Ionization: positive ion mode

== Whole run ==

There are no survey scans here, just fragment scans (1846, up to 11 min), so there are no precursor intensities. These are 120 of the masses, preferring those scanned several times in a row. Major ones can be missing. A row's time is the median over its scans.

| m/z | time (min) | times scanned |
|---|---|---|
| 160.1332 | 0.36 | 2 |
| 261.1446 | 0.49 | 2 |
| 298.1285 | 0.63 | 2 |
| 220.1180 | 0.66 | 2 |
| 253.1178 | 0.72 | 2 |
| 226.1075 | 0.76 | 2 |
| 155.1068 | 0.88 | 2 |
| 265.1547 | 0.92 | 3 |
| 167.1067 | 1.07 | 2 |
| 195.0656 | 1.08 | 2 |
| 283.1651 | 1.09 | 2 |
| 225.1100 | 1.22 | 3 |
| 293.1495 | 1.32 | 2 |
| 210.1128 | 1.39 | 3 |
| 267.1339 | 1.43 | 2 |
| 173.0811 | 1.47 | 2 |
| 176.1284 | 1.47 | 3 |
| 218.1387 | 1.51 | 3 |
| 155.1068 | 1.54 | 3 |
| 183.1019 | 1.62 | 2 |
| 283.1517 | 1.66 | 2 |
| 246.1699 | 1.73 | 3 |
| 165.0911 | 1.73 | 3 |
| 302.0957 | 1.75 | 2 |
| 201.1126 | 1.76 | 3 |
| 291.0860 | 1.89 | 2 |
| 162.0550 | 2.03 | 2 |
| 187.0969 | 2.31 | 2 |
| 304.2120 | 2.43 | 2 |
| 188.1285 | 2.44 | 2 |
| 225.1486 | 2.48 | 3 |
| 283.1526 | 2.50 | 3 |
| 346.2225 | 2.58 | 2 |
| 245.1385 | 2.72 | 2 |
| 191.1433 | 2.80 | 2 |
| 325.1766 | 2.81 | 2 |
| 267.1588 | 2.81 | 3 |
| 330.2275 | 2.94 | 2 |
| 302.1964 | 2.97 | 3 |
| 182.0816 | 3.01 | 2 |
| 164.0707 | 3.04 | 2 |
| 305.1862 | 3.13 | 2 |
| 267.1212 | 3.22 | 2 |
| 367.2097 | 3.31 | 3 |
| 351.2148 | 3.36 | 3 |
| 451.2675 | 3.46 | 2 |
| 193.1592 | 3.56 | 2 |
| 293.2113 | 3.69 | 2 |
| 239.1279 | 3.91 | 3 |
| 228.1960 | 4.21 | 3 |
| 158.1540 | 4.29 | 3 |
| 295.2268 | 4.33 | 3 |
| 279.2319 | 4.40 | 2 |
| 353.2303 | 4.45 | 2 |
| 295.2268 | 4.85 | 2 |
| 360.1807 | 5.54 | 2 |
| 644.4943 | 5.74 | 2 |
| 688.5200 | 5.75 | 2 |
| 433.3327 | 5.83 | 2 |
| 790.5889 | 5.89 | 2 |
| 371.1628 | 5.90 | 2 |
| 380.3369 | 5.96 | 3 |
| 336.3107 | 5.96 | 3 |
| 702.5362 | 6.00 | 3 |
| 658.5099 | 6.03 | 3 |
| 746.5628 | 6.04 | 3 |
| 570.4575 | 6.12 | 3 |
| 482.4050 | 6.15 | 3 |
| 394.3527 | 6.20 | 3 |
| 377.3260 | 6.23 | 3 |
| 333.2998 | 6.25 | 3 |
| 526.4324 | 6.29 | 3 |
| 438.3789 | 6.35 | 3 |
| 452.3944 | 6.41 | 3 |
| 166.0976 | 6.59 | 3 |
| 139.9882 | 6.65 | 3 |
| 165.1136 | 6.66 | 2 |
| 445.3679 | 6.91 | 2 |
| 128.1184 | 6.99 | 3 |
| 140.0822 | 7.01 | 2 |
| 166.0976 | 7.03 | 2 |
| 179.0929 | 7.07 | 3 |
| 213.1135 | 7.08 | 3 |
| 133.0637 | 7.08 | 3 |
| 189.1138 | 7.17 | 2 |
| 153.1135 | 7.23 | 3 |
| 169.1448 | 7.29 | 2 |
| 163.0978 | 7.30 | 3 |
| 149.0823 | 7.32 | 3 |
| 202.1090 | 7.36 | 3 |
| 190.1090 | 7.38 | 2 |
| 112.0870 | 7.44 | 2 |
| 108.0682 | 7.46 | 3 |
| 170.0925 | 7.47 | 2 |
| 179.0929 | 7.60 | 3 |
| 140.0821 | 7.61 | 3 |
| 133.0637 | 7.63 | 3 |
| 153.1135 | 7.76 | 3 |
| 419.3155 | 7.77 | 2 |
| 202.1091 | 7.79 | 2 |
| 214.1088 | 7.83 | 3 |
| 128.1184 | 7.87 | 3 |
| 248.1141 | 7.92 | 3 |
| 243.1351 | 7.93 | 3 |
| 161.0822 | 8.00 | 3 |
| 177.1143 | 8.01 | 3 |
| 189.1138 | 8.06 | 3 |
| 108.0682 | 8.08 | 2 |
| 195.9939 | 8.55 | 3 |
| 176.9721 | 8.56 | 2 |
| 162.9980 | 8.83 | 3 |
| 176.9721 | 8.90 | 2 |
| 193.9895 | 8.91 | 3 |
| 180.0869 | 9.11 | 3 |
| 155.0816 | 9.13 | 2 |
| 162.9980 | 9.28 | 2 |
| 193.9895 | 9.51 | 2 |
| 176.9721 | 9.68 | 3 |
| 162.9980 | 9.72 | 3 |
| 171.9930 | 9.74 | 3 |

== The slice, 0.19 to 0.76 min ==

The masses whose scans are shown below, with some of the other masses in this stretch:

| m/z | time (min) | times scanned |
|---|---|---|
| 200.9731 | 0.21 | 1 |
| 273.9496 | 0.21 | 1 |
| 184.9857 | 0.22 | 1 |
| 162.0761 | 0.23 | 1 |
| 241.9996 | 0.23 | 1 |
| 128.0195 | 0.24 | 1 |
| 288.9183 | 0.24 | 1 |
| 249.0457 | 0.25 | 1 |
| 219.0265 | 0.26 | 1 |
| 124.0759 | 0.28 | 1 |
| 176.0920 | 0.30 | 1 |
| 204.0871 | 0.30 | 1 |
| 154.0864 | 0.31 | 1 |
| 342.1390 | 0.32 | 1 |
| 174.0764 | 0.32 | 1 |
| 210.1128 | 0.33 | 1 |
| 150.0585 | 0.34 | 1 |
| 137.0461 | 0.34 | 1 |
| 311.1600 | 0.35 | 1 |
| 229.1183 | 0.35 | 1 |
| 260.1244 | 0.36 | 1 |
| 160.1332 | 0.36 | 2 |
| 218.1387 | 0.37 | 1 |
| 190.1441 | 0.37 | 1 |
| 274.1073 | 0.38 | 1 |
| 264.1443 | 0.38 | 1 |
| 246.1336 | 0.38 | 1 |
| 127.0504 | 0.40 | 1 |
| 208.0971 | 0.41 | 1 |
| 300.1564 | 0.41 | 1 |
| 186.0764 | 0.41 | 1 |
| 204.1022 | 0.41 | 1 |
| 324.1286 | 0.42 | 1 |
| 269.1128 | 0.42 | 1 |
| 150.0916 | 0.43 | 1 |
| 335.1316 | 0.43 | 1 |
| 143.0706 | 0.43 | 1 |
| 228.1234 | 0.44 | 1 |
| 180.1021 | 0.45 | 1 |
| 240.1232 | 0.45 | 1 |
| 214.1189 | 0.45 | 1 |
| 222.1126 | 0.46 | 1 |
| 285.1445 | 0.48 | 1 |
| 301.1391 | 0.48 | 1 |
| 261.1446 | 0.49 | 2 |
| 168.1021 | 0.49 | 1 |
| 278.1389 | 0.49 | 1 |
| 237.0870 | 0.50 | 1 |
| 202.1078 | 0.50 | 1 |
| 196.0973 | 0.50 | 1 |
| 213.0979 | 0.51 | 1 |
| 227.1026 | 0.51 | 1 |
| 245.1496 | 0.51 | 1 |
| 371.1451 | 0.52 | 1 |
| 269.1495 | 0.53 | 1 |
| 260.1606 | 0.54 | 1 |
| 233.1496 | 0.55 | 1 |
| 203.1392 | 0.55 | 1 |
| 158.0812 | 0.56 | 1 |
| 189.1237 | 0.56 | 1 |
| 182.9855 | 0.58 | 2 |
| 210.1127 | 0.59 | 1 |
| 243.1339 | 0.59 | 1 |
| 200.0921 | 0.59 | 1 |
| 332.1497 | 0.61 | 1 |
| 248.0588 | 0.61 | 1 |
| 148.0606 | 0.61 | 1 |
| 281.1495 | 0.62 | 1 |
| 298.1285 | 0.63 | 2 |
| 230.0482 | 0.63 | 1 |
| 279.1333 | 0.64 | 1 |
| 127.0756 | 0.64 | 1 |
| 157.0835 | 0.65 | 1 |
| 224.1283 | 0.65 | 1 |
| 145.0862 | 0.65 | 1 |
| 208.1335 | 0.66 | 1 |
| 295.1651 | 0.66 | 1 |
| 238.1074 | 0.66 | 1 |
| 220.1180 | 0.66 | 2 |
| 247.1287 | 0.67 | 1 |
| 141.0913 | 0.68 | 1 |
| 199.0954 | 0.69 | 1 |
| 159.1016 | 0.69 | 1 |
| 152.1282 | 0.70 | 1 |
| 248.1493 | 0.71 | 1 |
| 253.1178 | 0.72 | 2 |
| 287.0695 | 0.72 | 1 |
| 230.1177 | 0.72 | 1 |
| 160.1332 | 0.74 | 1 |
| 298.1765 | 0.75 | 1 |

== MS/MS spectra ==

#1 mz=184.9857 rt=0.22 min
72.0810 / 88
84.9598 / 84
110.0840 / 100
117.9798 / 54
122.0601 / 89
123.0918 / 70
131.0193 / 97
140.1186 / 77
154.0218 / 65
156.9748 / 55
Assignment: Reads as inorganic or metal-containing ion. A better scan would help confirm this. Estimated probability 0.78.

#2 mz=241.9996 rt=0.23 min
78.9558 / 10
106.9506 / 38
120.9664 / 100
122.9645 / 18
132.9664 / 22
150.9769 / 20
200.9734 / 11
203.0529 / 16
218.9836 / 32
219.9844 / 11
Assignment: Reads as inorganic or metal-containing ion. Estimated probability 0.80.

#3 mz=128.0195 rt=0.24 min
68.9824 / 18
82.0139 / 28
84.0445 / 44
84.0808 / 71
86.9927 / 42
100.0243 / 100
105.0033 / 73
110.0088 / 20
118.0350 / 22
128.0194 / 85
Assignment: Probably not a sample metabolite as such: magnesium adduct ion, MgC3H6NO3+. Estimated probability 0.73.

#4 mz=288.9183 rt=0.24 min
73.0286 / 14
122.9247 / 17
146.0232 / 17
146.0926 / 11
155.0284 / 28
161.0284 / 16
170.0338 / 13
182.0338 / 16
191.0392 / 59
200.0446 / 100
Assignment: Reads as inorganic or metal-containing ion. A better scan would help confirm this. Estimated probability 0.73.

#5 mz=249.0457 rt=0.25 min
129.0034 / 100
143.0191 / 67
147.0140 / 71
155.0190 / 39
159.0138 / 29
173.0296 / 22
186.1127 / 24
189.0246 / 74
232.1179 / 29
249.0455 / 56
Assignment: Neutral losses: C2H4O2 to 189.0246. No formula scored well. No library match.

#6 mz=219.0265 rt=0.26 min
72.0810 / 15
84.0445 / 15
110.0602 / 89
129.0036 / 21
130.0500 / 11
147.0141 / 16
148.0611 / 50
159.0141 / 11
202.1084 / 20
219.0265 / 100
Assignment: By mass alone: 130.0500 C5H8NO3+, 84.0445 C4H6NO+. Possible markers: 84.0445 (glutamate or glutamine fragment). No formula scored well. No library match.

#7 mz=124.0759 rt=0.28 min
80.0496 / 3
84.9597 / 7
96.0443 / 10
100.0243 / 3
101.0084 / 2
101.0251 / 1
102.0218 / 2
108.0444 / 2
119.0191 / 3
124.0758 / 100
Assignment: C7H10NO+; most likely C7H9NO as [M+H]+. No structure assigned.

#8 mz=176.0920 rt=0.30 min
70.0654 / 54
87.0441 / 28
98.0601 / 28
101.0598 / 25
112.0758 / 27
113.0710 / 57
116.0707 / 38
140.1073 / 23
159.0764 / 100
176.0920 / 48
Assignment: C7H14NO4+; most likely C7H13NO4 as [M+H]+. No structure assigned. Estimated probability 0.95.
Peak formulas, by exact mass:
  176.0920 C7H14NO4+ (precursor)
  116.0707 C5H10NO2+ (C2H4O2 lost)
  112.0758 C6H10NO+ (CH2O2 + H2O lost)
  101.0598 C5H9O2+ (C2H5NO2 lost)
  98.0601 C5H8NO+ (C2H6O3 lost)
  87.0441 C4H7O2+ (C3H7NO2 lost)
  70.0654 C4H8N+ (C3H6O4 lost)

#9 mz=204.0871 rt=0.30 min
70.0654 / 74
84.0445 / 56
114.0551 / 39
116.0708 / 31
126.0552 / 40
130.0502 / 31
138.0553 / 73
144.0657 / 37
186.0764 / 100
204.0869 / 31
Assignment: C8H14NO5+; most likely C8H13NO5 as [M+H]+. No structure assigned. Estimated probability 0.80.
Peak formulas, by exact mass:
  204.0869 C8H14NO5+ (precursor)
  186.0764 C8H12NO4+ (H2O lost)
  144.0657 C6H10NO3+ (C2H4O2 lost)
  138.0553 C7H8NO2+
  130.0502 C5H8NO3+ (C3H6O2 lost)
  126.0552 C6H8NO2+ (C2H6O3 lost)
  116.0708 C5H10NO2+ (C3H4O3 lost)
  114.0551 C5H8NO2+ (C3H6O3 lost)
  84.0445 C4H6NO+ (C4H8O4 lost)
  70.0654 C4H8N+ (C4H6O5 lost)

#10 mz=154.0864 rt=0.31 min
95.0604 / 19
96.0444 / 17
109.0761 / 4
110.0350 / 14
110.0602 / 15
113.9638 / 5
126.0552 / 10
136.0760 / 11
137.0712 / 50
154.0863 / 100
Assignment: Best ion formula, uncertain: C8H12NO2+.

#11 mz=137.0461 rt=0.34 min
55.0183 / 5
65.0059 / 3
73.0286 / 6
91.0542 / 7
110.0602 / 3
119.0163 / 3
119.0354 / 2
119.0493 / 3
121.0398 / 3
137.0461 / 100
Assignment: The ion is C5H5N4O+.

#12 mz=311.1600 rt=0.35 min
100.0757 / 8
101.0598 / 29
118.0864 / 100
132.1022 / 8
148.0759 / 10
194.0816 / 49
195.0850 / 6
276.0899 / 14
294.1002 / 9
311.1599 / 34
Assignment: Tentative formulas, best first: C15H23N2O5+, score 0.81. If right, neutral C15H22N2O5, [M+H]+. Under C15H23N2O5+: fragments: 194.0816 C10H12NO3+, 148.0759 C9H10NO+, 132.1022 C6H14NO2+, 118.0864 C5H12NO2+, 101.0598 C5H9O2+, 100.0757 C5H10NO+. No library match.

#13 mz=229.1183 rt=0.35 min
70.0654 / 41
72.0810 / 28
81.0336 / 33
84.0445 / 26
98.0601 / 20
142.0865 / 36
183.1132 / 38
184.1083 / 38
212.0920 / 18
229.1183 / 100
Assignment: C10H17N2O4+; most likely C10H16N2O4 as [M+H]+. No structure assigned. Estimated probability 0.88.
Peak formulas, by exact mass:
  229.1183 C10H17N2O4+ (precursor)
  212.0920 C10H14NO4+ (NH3 lost)
  183.1132 C9H15N2O2+ (CH2O2 lost)
  142.0865 C7H12NO2+ (C3H5NO2 lost)
  98.0601 C5H8NO+ (C5H9NO3 lost)
  84.0445 C4H6NO+ (C6H11NO3 lost)
  81.0336 C5H5O+ (C5H12N2O3 lost)
  72.0810 C4H10N+ (C6H7NO4 lost)
  70.0654 C4H8N+ (C6H9NO4 lost)

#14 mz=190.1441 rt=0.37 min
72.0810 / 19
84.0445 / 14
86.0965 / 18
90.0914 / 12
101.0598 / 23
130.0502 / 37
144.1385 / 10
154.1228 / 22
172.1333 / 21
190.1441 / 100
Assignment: C9H20NO3+; most likely C9H19NO3 as [M+H]+. No structure assigned. Estimated probability 0.96.
Peak formulas, by exact mass:
  190.1441 C9H20NO3+ (precursor)
  172.1333 C9H18NO2+ (H2O lost)
  154.1228 C9H16NO+ (2 H2O lost)
  144.1385 C8H18NO+ (CH2O2 lost)
  101.0598 C5H9O2+ (C4H11NO lost)
  90.0914 C4H12NO+ (C5H8O2 lost)
  86.0965 C5H12N+ (C4H8O3 lost)
  84.0445 C4H6NO+
  72.0810 C4H10N+ (C5H10O3 lost)
Possible structures for C9H19NO3 [M+H]+ (probability):
  0.08 CC(O)C(C)NCCCCC(=O)O (in silico)
  0.07 5-(4-hydroxybutylamino)pentanoic acid, O=C(O)CCCCNCCCCO
  0.85 something else

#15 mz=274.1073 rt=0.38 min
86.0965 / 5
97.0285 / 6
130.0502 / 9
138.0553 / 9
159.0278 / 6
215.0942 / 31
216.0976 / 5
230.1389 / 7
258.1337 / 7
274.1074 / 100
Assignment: Best ion formula, uncertain: C15H16NO4+. This spectrum alone may not be enough to confirm it. Estimated probability 0.73.
Peak formulas, by exact mass:
  274.1074 C15H16NO4+ (precursor)
  215.0942 C13H13NO2+•
  138.0553 C7H8NO2+ (C8H8O2 lost)
  130.0502 C5H8NO3+ (C10H8O lost)
  97.0285 C5H5O2+ (C10H11NO2 lost)

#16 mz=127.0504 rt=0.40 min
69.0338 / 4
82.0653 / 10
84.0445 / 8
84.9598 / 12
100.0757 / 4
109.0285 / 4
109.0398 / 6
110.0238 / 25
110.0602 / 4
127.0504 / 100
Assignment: C5H7N2O2+; most likely C5H6N2O2 as [M+H]+. No structure assigned.

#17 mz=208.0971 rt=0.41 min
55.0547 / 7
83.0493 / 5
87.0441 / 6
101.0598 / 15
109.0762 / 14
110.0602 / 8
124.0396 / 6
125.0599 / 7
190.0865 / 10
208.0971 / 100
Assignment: The ion is C11H14NO3+. Estimated probability 0.98.
Peak formulas, by exact mass:
  208.0971 C11H14NO3+ (precursor)
  190.0865 C11H12NO2+ (H2O lost)
  125.0599 C7H9O2+ (C4H5NO lost)
  124.0396 C6H6NO2+ (C5H8O lost)
  110.0602 C6H8NO+ (C5H6O2 lost)
  101.0598 C5H9O2+ (C6H5NO lost)
  87.0441 C4H7O2+ (C7H7NO lost)
  83.0493 C5H7O+ (C6H7NO2 lost)
  55.0547 C4H7+ (C7H7NO3 lost)

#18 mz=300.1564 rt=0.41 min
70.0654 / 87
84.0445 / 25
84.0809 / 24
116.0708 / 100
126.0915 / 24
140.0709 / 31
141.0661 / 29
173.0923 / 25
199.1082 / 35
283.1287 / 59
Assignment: Tentative formulas, best first: C13H22N3O5+, score 0.64. If right, neutral C13H21N3O5, [M+H]+. Under C13H22N3O5+: assigned ions: 283.1287 C13H19N2O5+, 199.1082 C9H15N2O3+, 173.0923 C7H13N2O3+, 141.0661 C6H9N2O2+, 140.0709 C7H10NO2+, 126.0915 C7H12NO+, 116.0708 C5H10NO2+, 84.0809 C5H10N+, 84.0445 C4H6NO+, 70.0654 C4H8N+. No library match.

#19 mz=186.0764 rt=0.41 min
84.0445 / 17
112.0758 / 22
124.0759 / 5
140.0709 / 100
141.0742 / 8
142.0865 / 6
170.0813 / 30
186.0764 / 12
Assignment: The ion is C8H12NO4+. Estimated probability 1.00.
Peak formulas, by exact mass:
  186.0764 C8H12NO4+ (precursor)
  142.0865 C7H12NO2+ (CO2 lost)
  140.0709 C7H10NO2+ (CH2O2 lost)
  124.0759 C7H10NO+ (CH2O3 lost)
  112.0758 C6H10NO+ (C2H2O3 lost)
  84.0445 C4H6NO+ (C4H6O3 lost)
Possible structures for C8H11NO4 [M+H]+ (probability):
  0.23 1-(2-oxopropanoyl)pyrrolidine-2-carboxylic acid, CC(=O)C(=O)N1CCCC1C(=O)O
  0.77 something else

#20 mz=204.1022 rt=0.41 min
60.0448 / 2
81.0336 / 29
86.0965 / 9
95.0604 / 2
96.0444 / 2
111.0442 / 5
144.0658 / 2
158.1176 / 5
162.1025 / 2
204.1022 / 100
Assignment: Best ion formula, uncertain: C12H14NO2+. A better scan would help confirm this. Estimated probability 0.83.
Peak formulas, by exact mass:
  204.1022 C12H14NO2+ (precursor)
  111.0442 C6H7O2+ (C6H7N lost)
  96.0444 C5H6NO+ (C7H8O lost)
  81.0336 C5H5O+ (C7H9NO lost)
  60.0448 C2H6NO+ (C10H8O lost)

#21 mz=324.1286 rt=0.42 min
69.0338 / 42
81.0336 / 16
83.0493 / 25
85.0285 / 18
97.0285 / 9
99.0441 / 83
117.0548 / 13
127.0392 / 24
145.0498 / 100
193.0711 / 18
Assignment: C12H22NO9+; most likely C12H18O9 as [M+NH4]+. No structure assigned. Estimated probability 0.81.
Peak formulas, by exact mass:
  193.0711 C7H13O6+ (C5H9NO3 lost)
  145.0498 C6H9O4+ (C6H13NO5 lost)
  127.0392 C6H7O3+ (C6H15NO6 lost)
  117.0548 C5H9O3+
  99.0441 C5H7O2+
  97.0285 C5H5O2+
  85.0285 C4H5O2+
  83.0493 C5H7O+
  81.0336 C5H5O+
  69.0338 C4H5O+

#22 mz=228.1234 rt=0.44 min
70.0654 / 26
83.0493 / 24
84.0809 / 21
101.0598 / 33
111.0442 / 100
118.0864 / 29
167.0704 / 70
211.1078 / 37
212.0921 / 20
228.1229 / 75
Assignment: C11H18NO4+; most likely C11H17NO4 as [M+H]+. No structure assigned. Estimated probability 0.97.
Peak formulas, by exact mass:
  228.1229 C11H18NO4+ (precursor)
  212.0921 C10H14NO4+ (CH4 lost)
  167.0704 C9H11O3+ (C2H7NO lost)
  118.0864 C5H12NO2+ (C6H6O2 lost)
  111.0442 C6H7O2+ (C5H11NO2 lost)
  101.0598 C5H9O2+ (C6H9NO2 lost)
  84.0809 C5H10N+ (C6H8O4 lost)
  83.0493 C5H7O+ (C6H11NO3 lost)
  70.0654 C4H8N+ (C7H10O4 lost)

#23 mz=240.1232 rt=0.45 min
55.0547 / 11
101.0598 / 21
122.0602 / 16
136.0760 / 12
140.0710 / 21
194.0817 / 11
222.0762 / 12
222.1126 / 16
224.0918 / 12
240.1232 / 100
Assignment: The ion is C12H18NO4+. Estimated probability 0.99.
Peak formulas, by exact mass:
  240.1232 C12H18NO4+ (precursor)
  224.0918 C11H14NO4+ (CH4 lost)
  222.1126 C12H16NO3+ (H2O lost)
  194.0817 C10H12NO3+ (C2H6O lost)
  140.0710 C7H10NO2+ (C5H8O2 lost)
  136.0760 C8H10NO+ (C4H8O3 lost)
  122.0602 C7H8NO+ (C5H10O3 lost)
  101.0598 C5H9O2+ (C7H9NO2 lost)
  55.0547 C4H7+ (C8H11NO4 lost)

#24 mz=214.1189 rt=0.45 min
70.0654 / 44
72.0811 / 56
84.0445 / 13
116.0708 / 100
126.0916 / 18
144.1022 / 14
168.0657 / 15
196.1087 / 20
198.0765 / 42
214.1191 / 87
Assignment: C9H16N3O3+; most likely C9H15N3O3 as [M+H]+. No structure assigned. Estimated probability 0.83.
Peak formulas, by exact mass:
  214.1191 C9H16N3O3+ (precursor)
  196.1087 C9H14N3O2+ (H2O lost)
  168.0657 C8H10NO3+ (CH6N2 lost)
  144.1022 C7H14NO2+ (C2H2N2O lost)
  126.0916 C7H12NO+ (C2H4N2O2 lost)
  116.0708 C5H10NO2+ (C4H6N2O lost)
  84.0445 C4H6NO+ (C5H10N2O2 lost)
  72.0811 C4H10N+ (C5H6N2O3 lost)
  70.0654 C4H8N+ (C5H8N2O3 lost)

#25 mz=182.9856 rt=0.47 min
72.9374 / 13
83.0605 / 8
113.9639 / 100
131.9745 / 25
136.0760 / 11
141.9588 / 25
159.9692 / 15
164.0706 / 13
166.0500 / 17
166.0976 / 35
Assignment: Probably not a sample metabolite as such: iron adduct ion, FeC5H7N2O2+. A better scan would help confirm this. Estimated probability 0.76.

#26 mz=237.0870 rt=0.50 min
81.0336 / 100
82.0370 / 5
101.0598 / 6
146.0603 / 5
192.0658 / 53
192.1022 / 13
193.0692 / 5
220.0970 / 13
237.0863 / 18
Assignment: Best ion formula, uncertain: C11H13N2O4+. Estimated probability 0.63.
Peak formulas, by exact mass:
  237.0863 C11H13N2O4+ (precursor)
  192.0658 C10H10NO3+ (CH3NO lost)
  146.0603 C9H8NO+ (C2H5NO3 lost)
  101.0598 C5H9O2+ (C6H4N2O2 lost)
  81.0336 C5H5O+ (C6H8N2O3 lost)

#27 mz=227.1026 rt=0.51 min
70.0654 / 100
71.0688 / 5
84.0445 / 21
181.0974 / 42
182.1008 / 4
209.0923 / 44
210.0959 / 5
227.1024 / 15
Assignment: The ion is C10H15N2O4+. Estimated probability 1.00.
Peak formulas, by exact mass:
  227.1024 C10H15N2O4+ (precursor)
  209.0923 C10H13N2O3+ (H2O lost)
  181.0974 C9H13N2O2+ (CH2O2 lost)
  84.0445 C4H6NO+ (C6H9NO3 lost)
  70.0654 C4H8N+ (C6H7NO4 lost)

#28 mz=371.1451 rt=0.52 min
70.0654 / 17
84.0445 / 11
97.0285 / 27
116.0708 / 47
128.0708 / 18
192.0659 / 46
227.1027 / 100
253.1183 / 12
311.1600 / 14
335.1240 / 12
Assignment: The ion is C16H23N2O8+. Estimated probability 1.00. Class: Carboxylic acids and derivatives.
Peak formulas, by exact mass:
  335.1240 C16H19N2O6+ (2 H2O lost)
  253.1183 C12H17N2O4+ (C4H6O4 lost)
  227.1027 C10H15N2O4+ (C6H8O4 lost)
  192.0659 C10H10NO3+ (C6H13NO5 lost)
  128.0708 C6H10NO2+
  116.0708 C5H10NO2+
  97.0285 C5H5O2+
  84.0445 C4H6NO+
  70.0654 C4H8N+

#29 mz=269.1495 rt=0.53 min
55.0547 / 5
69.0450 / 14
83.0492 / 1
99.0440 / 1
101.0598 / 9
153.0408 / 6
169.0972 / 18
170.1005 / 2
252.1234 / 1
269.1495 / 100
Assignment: Best ion formula, uncertain: C13H21N2O4+. Estimated probability 0.69.
Peak formulas, by exact mass:
  269.1495 C13H21N2O4+ (precursor)
  252.1234 C13H18NO4+ (NH3 lost)
  169.0972 C8H13N2O2+ (C5H8O2 lost)
  101.0598 C5H9O2+ (C8H12N2O2 lost)
  99.0440 C5H7O2+ (C8H14N2O2 lost)
  83.0492 C5H7O+ (C8H14N2O3 lost)
  69.0450 C3H5N2+
  55.0547 C4H7+
Possible structures for C13H21N2O4 [M]+ (probability):
  0.17 O=C(O)CCCCn1cc[n+](CCCCC(=O)O)c1 (in silico)
  0.83 something else

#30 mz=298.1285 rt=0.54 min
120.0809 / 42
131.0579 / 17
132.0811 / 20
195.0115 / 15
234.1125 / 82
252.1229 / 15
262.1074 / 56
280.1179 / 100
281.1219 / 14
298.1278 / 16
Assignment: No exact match. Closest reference: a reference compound, O=CC(NC(Cc1ccccc1)C(=O)O)C(O)C(O)C(O)CO ([M+H]+ 328.1391), shifted by -30.0106 (-CH2O). (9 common, 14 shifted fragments) Likely C14H19NO6, observed as [M+H]+. The formula is firmer than the structure.
Peak formulas, by exact mass:
  298.1278 C14H20NO6+ (precursor)
  280.1179 C14H18NO5+ (H2O lost)
  262.1074 C14H16NO4+ (2 H2O lost)
  252.1229 C13H18NO4+ (CH2O2 lost)
  234.1125 C13H16NO3+ (CH2O2 + H2O lost)
  132.0811 C9H10N+ (C5H10O6 lost)
  120.0809 C8H10N+ (C6H10O6 lost)

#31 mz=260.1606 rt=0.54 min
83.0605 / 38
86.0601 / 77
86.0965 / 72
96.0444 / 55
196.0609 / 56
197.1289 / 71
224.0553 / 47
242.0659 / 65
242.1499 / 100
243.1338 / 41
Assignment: C11H22N3O4+; most likely C11H21N3O4 as [M+H]+. No structure assigned. Estimated probability 0.99.
Peak formulas, by exact mass:
  243.1338 C11H19N2O4+ (NH3 lost)
  242.1499 C11H20N3O3+ (H2O lost)
  197.1289 C10H17N2O2+ (CH5NO2 lost)
  96.0444 C5H6NO+ (C6H16N2O3 lost)
  86.0965 C5H12N+ (C6H10N2O4 lost)
  86.0601 C4H8NO+ (C7H14N2O3 lost)
  83.0605 C4H7N2+ (C7H15NO4 lost)

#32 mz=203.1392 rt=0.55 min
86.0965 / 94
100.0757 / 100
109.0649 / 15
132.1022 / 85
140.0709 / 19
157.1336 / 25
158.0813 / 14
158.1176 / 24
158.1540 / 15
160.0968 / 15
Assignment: C9H19N2O3+; most likely C9H18N2O3 as [M+H]+. No structure assigned. Estimated probability 0.93.
Peak formulas, by exact mass:
  160.0968 C7H14NO3+ (C2H5N lost)
  158.1176 C8H16NO2+ (CH3NO lost)
  158.0813 C7H12NO3+ (C2H7N lost)
  157.1336 C8H17N2O+ (CH2O2 lost)
  140.0709 C7H10NO2+
  132.1022 C6H14NO2+ (C3H5NO lost)
  109.0649 C7H9O+
  100.0757 C5H10NO+ (C4H9NO2 lost)
  86.0965 C5H12N+ (C4H7NO3 lost)
Possible structures for C9H18N2O3 [M+H]+ (probability):
  0.11 Ala-Leu, CC(C)CC(NC(=O)C(C)N)C(=O)O
  0.08 Ala-Ile, CCC(C)C(NC(=O)C(C)N)C(=O)O
  0.81 something else

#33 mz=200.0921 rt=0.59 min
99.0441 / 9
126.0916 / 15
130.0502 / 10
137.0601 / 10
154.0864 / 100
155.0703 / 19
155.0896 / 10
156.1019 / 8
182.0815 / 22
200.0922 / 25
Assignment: The ion is C9H14NO4+. Estimated probability 0.99.
Peak formulas, by exact mass:
  200.0922 C9H14NO4+ (precursor)
  182.0815 C9H12NO3+ (H2O lost)
  156.1019 C8H14NO2+ (CO2 lost)
  155.0703 C8H11O3+ (CH3NO lost)
  154.0864 C8H12NO2+ (CH2O2 lost)
  137.0601 C8H9O2+ (CH5NO2 lost)
  130.0502 C5H8NO3+ (C4H6O lost)
  126.0916 C7H12NO+ (C2H2O3 lost)
  99.0441 C5H7O2+ (C4H7NO2 lost)

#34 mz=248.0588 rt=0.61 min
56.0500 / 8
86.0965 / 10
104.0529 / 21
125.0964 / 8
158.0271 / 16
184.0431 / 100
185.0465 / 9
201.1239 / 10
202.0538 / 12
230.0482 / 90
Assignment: C9H14NO5S+; most likely C9H13NO5S as [M+H]+. No structure assigned. Estimated probability 0.89.
Peak formulas, by exact mass:
  230.0482 C9H12NO4S+ (H2O lost)
  202.0538 C8H12NO3S+ (CH2O2 lost)
  184.0431 C8H10NO2S+ (CH2O2 + H2O lost)
  158.0271 C6H8NO2S+ (C3H6O3 lost)
  125.0964 C8H13O+ (CHNO4S lost)
  104.0529 C4H10NS+ (C5H4O5 lost)
  86.0965 C5H12N+ (C4H2O5S lost)
  56.0500 C3H6N+ (C6H8O5S lost)
Possible structures for C9H13NO5S [M+H]+ (probability):
  0.33 CSCCC(NC(=O)C=CC(=O)O)C(=O)O
  0.04 C=C(C(=O)O)C(=O)NC(CCSC)C(=O)O (in silico)
  0.63 something else

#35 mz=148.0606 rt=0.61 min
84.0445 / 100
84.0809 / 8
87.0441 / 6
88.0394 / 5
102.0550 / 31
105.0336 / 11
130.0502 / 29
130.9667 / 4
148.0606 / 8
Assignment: Formula C5H9NO4, ion [M+H]+. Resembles glutamic acid (NC(CCC(=O)O)C(=O)O) but not peak for peak; possibly an isomer.
Peak formulas, by exact mass:
  148.0606 C5H10NO4+ (precursor)
  130.0502 C5H8NO3+ (H2O lost)
  102.0550 C4H8NO2+ (CH2O2 lost)
  84.0445 C4H6NO+ (CH2O2 + H2O lost)

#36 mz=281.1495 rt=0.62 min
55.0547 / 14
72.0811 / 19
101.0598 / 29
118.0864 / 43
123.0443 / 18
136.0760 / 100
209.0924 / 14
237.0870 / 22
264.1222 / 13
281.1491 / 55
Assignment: C14H21N2O4+; most likely C14H20N2O4 as [M+H]+. No structure assigned. Estimated probability 0.98.
Peak formulas, by exact mass:
  281.1491 C14H21N2O4+ (precursor)
  237.0870 C11H13N2O4+ (C3H8 lost)
  209.0924 C10H13N2O3+ (C4H8O lost)
  136.0760 C8H10NO+ (C6H11NO3 lost)
  123.0443 C7H7O2+ (C7H14N2O2 lost)
  118.0864 C5H12NO2+ (C9H9NO2 lost)
  101.0598 C5H9O2+ (C9H12N2O2 lost)
  72.0811 C4H10N+
  55.0547 C4H7+
Possible structures for C14H20N2O4 [M+H]+ (probability):
  0.07 Tyrosyl-Valine, CC(C)C(NC(=O)C(N)Cc1ccc(O)cc1)C(=O)O
  0.04 2-(5-aminopentanoylamino)-3-(4-hydroxyphenyl)propanoic acid, NCCCCC(=O)NC(Cc1ccc(O)cc1)C(=O)O
  0.03 Val-Tyr, CC(C)C(N)C(=O)NC(Cc1ccc(O)cc1)C(=O)O
  0.86 something else

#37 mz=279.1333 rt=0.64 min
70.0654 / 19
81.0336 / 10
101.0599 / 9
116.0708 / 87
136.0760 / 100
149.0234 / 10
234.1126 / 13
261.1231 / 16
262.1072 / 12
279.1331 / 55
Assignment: Tentative: tyrosyl-proline (C14H18N2O4, [M+H]+), NC(Cc1ccc(O)cc1)C(=O)N1CCCC1C(=O)O, or a close isomer.
Peak formulas, by exact mass:
  279.1331 C14H19N2O4+ (precursor)
  262.1072 C14H16NO4+ (NH3 lost)
  234.1126 C13H16NO3+ (CH3NO lost)
  136.0760 C8H10NO+ (C6H9NO3 lost)
  116.0708 C5H10NO2+ (C9H9NO2 lost)
  70.0654 C4H8N+

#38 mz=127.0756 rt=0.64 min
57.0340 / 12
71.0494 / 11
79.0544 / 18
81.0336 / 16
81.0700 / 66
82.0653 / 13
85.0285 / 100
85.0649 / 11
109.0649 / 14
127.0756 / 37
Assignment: The ion is C7H11O2+. Estimated probability 1.00.
Peak formulas, by exact mass:
  127.0756 C7H11O2+ (precursor)
  109.0649 C7H9O+ (H2O lost)
  85.0649 C5H9O+ (C2H2O lost)
  85.0285 C4H5O2+ (C3H6 lost)
  81.0700 C6H9+ (CH2O2 lost)
  81.0336 C5H5O+ (C2H6O lost)
  79.0544 C6H7+ (CH4O2 lost)
  71.0494 C4H7O+ (C3H4O lost)
  57.0340 C3H5O+ (C4H6O lost)

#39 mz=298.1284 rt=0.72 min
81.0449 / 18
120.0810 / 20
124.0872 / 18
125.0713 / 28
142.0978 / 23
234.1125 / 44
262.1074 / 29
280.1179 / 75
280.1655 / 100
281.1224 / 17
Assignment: C14H20NO6+; most likely C14H19NO6 as [M+H]+. No structure assigned. Estimated probability 0.92.
Peak formulas, by exact mass:
  280.1179 C14H18NO5+ (H2O lost)
  262.1074 C14H16NO4+ (2 H2O lost)
  234.1125 C13H16NO3+ (CH2O2 + H2O lost)
  120.0810 C8H10N+ (C6H10O6 lost)
Possible structures for C14H19NO6 [M+H]+ (probability):
  0.08 O=C(O)C(Cc1ccccc1)NCC1(O)OCC(O)C1O
  0.06 O=C(O)C(Cc1ccccc1)NCC(=O)C(O)C(O)CO
  0.86 something else

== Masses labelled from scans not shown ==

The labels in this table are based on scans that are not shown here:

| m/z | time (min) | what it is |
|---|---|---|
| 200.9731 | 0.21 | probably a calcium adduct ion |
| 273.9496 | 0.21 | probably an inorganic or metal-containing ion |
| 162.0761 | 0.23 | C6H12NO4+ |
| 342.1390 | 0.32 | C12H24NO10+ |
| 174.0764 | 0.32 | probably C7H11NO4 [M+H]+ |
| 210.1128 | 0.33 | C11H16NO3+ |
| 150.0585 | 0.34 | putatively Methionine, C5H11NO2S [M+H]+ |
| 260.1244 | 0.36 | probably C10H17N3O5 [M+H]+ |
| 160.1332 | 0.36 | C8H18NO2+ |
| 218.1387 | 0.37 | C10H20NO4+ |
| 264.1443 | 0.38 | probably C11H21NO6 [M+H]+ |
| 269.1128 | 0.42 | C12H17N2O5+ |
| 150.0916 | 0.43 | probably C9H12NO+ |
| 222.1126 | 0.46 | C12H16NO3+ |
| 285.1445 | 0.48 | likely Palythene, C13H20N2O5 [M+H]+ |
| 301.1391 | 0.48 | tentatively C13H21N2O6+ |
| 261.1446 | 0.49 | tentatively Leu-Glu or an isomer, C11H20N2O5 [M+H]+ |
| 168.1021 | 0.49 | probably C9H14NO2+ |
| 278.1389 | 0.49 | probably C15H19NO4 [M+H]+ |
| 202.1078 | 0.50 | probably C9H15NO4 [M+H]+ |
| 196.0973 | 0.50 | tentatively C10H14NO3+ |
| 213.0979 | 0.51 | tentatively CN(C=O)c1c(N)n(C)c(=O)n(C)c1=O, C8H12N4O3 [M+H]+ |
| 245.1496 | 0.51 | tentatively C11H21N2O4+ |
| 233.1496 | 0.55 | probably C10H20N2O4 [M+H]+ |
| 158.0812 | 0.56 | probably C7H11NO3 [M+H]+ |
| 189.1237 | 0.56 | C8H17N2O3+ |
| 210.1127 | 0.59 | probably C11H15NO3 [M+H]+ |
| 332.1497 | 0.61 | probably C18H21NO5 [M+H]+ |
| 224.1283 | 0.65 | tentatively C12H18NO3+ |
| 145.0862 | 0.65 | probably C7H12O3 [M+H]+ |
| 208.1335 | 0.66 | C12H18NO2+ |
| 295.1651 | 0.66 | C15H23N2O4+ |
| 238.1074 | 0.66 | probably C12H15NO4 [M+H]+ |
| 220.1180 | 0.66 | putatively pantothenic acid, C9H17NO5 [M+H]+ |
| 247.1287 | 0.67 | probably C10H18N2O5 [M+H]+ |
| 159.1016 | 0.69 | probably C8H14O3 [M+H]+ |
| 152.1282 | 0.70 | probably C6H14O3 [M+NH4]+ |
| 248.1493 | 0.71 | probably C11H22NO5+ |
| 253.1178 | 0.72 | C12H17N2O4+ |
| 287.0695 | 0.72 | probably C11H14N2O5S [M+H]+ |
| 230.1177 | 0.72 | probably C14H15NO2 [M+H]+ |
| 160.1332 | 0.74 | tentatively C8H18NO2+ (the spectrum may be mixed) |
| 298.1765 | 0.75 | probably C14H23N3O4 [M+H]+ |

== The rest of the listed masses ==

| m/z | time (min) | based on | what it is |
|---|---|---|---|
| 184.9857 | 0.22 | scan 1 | probably an inorganic or metal-containing ion |
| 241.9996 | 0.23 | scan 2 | probably an inorganic or metal-containing ion |
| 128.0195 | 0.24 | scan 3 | probably a magnesium adduct ion |
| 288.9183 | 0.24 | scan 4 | probably an inorganic or metal-containing ion |
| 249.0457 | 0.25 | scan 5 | not assigned |
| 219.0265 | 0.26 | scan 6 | not assigned |
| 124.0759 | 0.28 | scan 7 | probably C7H9NO [M+H]+ |
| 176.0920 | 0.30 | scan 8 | probably C7H13NO4 [M+H]+ |
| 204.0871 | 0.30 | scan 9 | probably C8H13NO5 [M+H]+ |
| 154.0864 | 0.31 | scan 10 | tentatively C8H12NO2+ |
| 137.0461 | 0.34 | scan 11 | probably C5H5N4O+ |
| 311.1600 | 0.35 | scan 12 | not assigned |
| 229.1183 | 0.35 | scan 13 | probably C10H16N2O4 [M+H]+ |
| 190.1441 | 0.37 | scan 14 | probably C9H19NO3 [M+H]+ |
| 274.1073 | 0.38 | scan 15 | tentatively C15H16NO4+ |
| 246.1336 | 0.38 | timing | probably [M+H-H2O]+ of the molecule that gives 264.1443 (C11H21NO6) |
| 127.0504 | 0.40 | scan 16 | probably C5H6N2O2 [M+H]+ |
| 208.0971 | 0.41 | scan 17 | C11H14NO3+ |
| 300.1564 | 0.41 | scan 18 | not assigned |
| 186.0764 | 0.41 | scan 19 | C8H12NO4+ |
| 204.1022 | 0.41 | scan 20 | tentatively C12H14NO2+ |
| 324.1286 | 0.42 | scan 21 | probably C12H18O9 [M+NH4]+ |
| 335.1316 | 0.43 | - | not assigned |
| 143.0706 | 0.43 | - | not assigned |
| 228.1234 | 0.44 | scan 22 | probably C11H17NO4 [M+H]+ |
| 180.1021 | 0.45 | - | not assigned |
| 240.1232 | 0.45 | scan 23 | C12H18NO4+ |
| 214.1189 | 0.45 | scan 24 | probably C9H15N3O3 [M+H]+ |
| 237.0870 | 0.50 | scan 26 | tentatively C11H13N2O4+ |
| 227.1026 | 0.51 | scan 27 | C10H15N2O4+ |
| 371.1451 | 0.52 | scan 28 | C16H23N2O8+ |
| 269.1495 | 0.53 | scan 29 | tentatively C13H21N2O4+ |
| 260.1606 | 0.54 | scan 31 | probably C11H21N3O4 [M+H]+ |
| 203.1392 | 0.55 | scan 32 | probably C9H18N2O3 [M+H]+ |
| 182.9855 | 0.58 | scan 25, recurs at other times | probably an iron adduct ion (perhaps background, or a peak's tail) |
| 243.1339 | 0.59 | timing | probably [M+H-NH3]+ of the molecule that gives 260.1606 (C11H21N3O4) |
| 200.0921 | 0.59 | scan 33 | C9H14NO4+ |
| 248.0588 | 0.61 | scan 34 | probably C9H13NO5S [M+H]+ |
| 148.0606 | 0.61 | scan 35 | tentatively glutamic acid or an isomer, C5H9NO4 [M+H]+ |
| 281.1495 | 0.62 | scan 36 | probably C14H20N2O4 [M+H]+ |
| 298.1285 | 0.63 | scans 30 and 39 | probably C14H19NO6 [M+H]+ |
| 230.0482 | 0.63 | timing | probably [M+H-H2O]+ of the molecule that gives 248.0588 (C9H13NO5S) |
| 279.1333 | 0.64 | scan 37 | tentatively tyrosyl-proline or an isomer, C14H18N2O4 [M+H]+ |
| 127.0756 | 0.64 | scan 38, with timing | probably [M+H-H2O]+ of the molecule that gives 145.0862 (C7H12O3) |
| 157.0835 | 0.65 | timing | probably [M+Na]+ of the molecule that gives 152.1282 (C6H14O3) |
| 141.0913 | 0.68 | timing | probably [M+H-H2O]+ of the molecule that gives 159.1016 (C8H14O3) |
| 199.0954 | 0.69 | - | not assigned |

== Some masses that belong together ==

- At 0.38 min, 2 masses probably come from one molecule, C11H21NO6: 264.1443 [M+H]+ and 246.1336 [M+H-H2O]+.
- At 0.54 min, 2 masses probably come from one molecule, C11H21N3O4: 260.1606 [M+H]+ and 243.1339 [M+H-NH3]+.
- At 0.61 min, 2 masses probably come from one molecule, C9H13NO5S: 248.0588 [M+H]+ and 230.0482 [M+H-H2O]+.
- At 0.65 min, 2 masses probably come from one molecule, C7H12O3: 145.0862 [M+H]+ and 127.0756 [M+H-H2O]+.
- At 0.69 min, 2 masses probably come from one molecule, C8H14O3: 159.1016 [M+H]+ and 141.0913 [M+H-H2O]+.
- At 0.70 min, 2 masses probably come from one molecule, C6H14O3: 152.1282 [M+NH4]+ and 157.0835 [M+Na]+.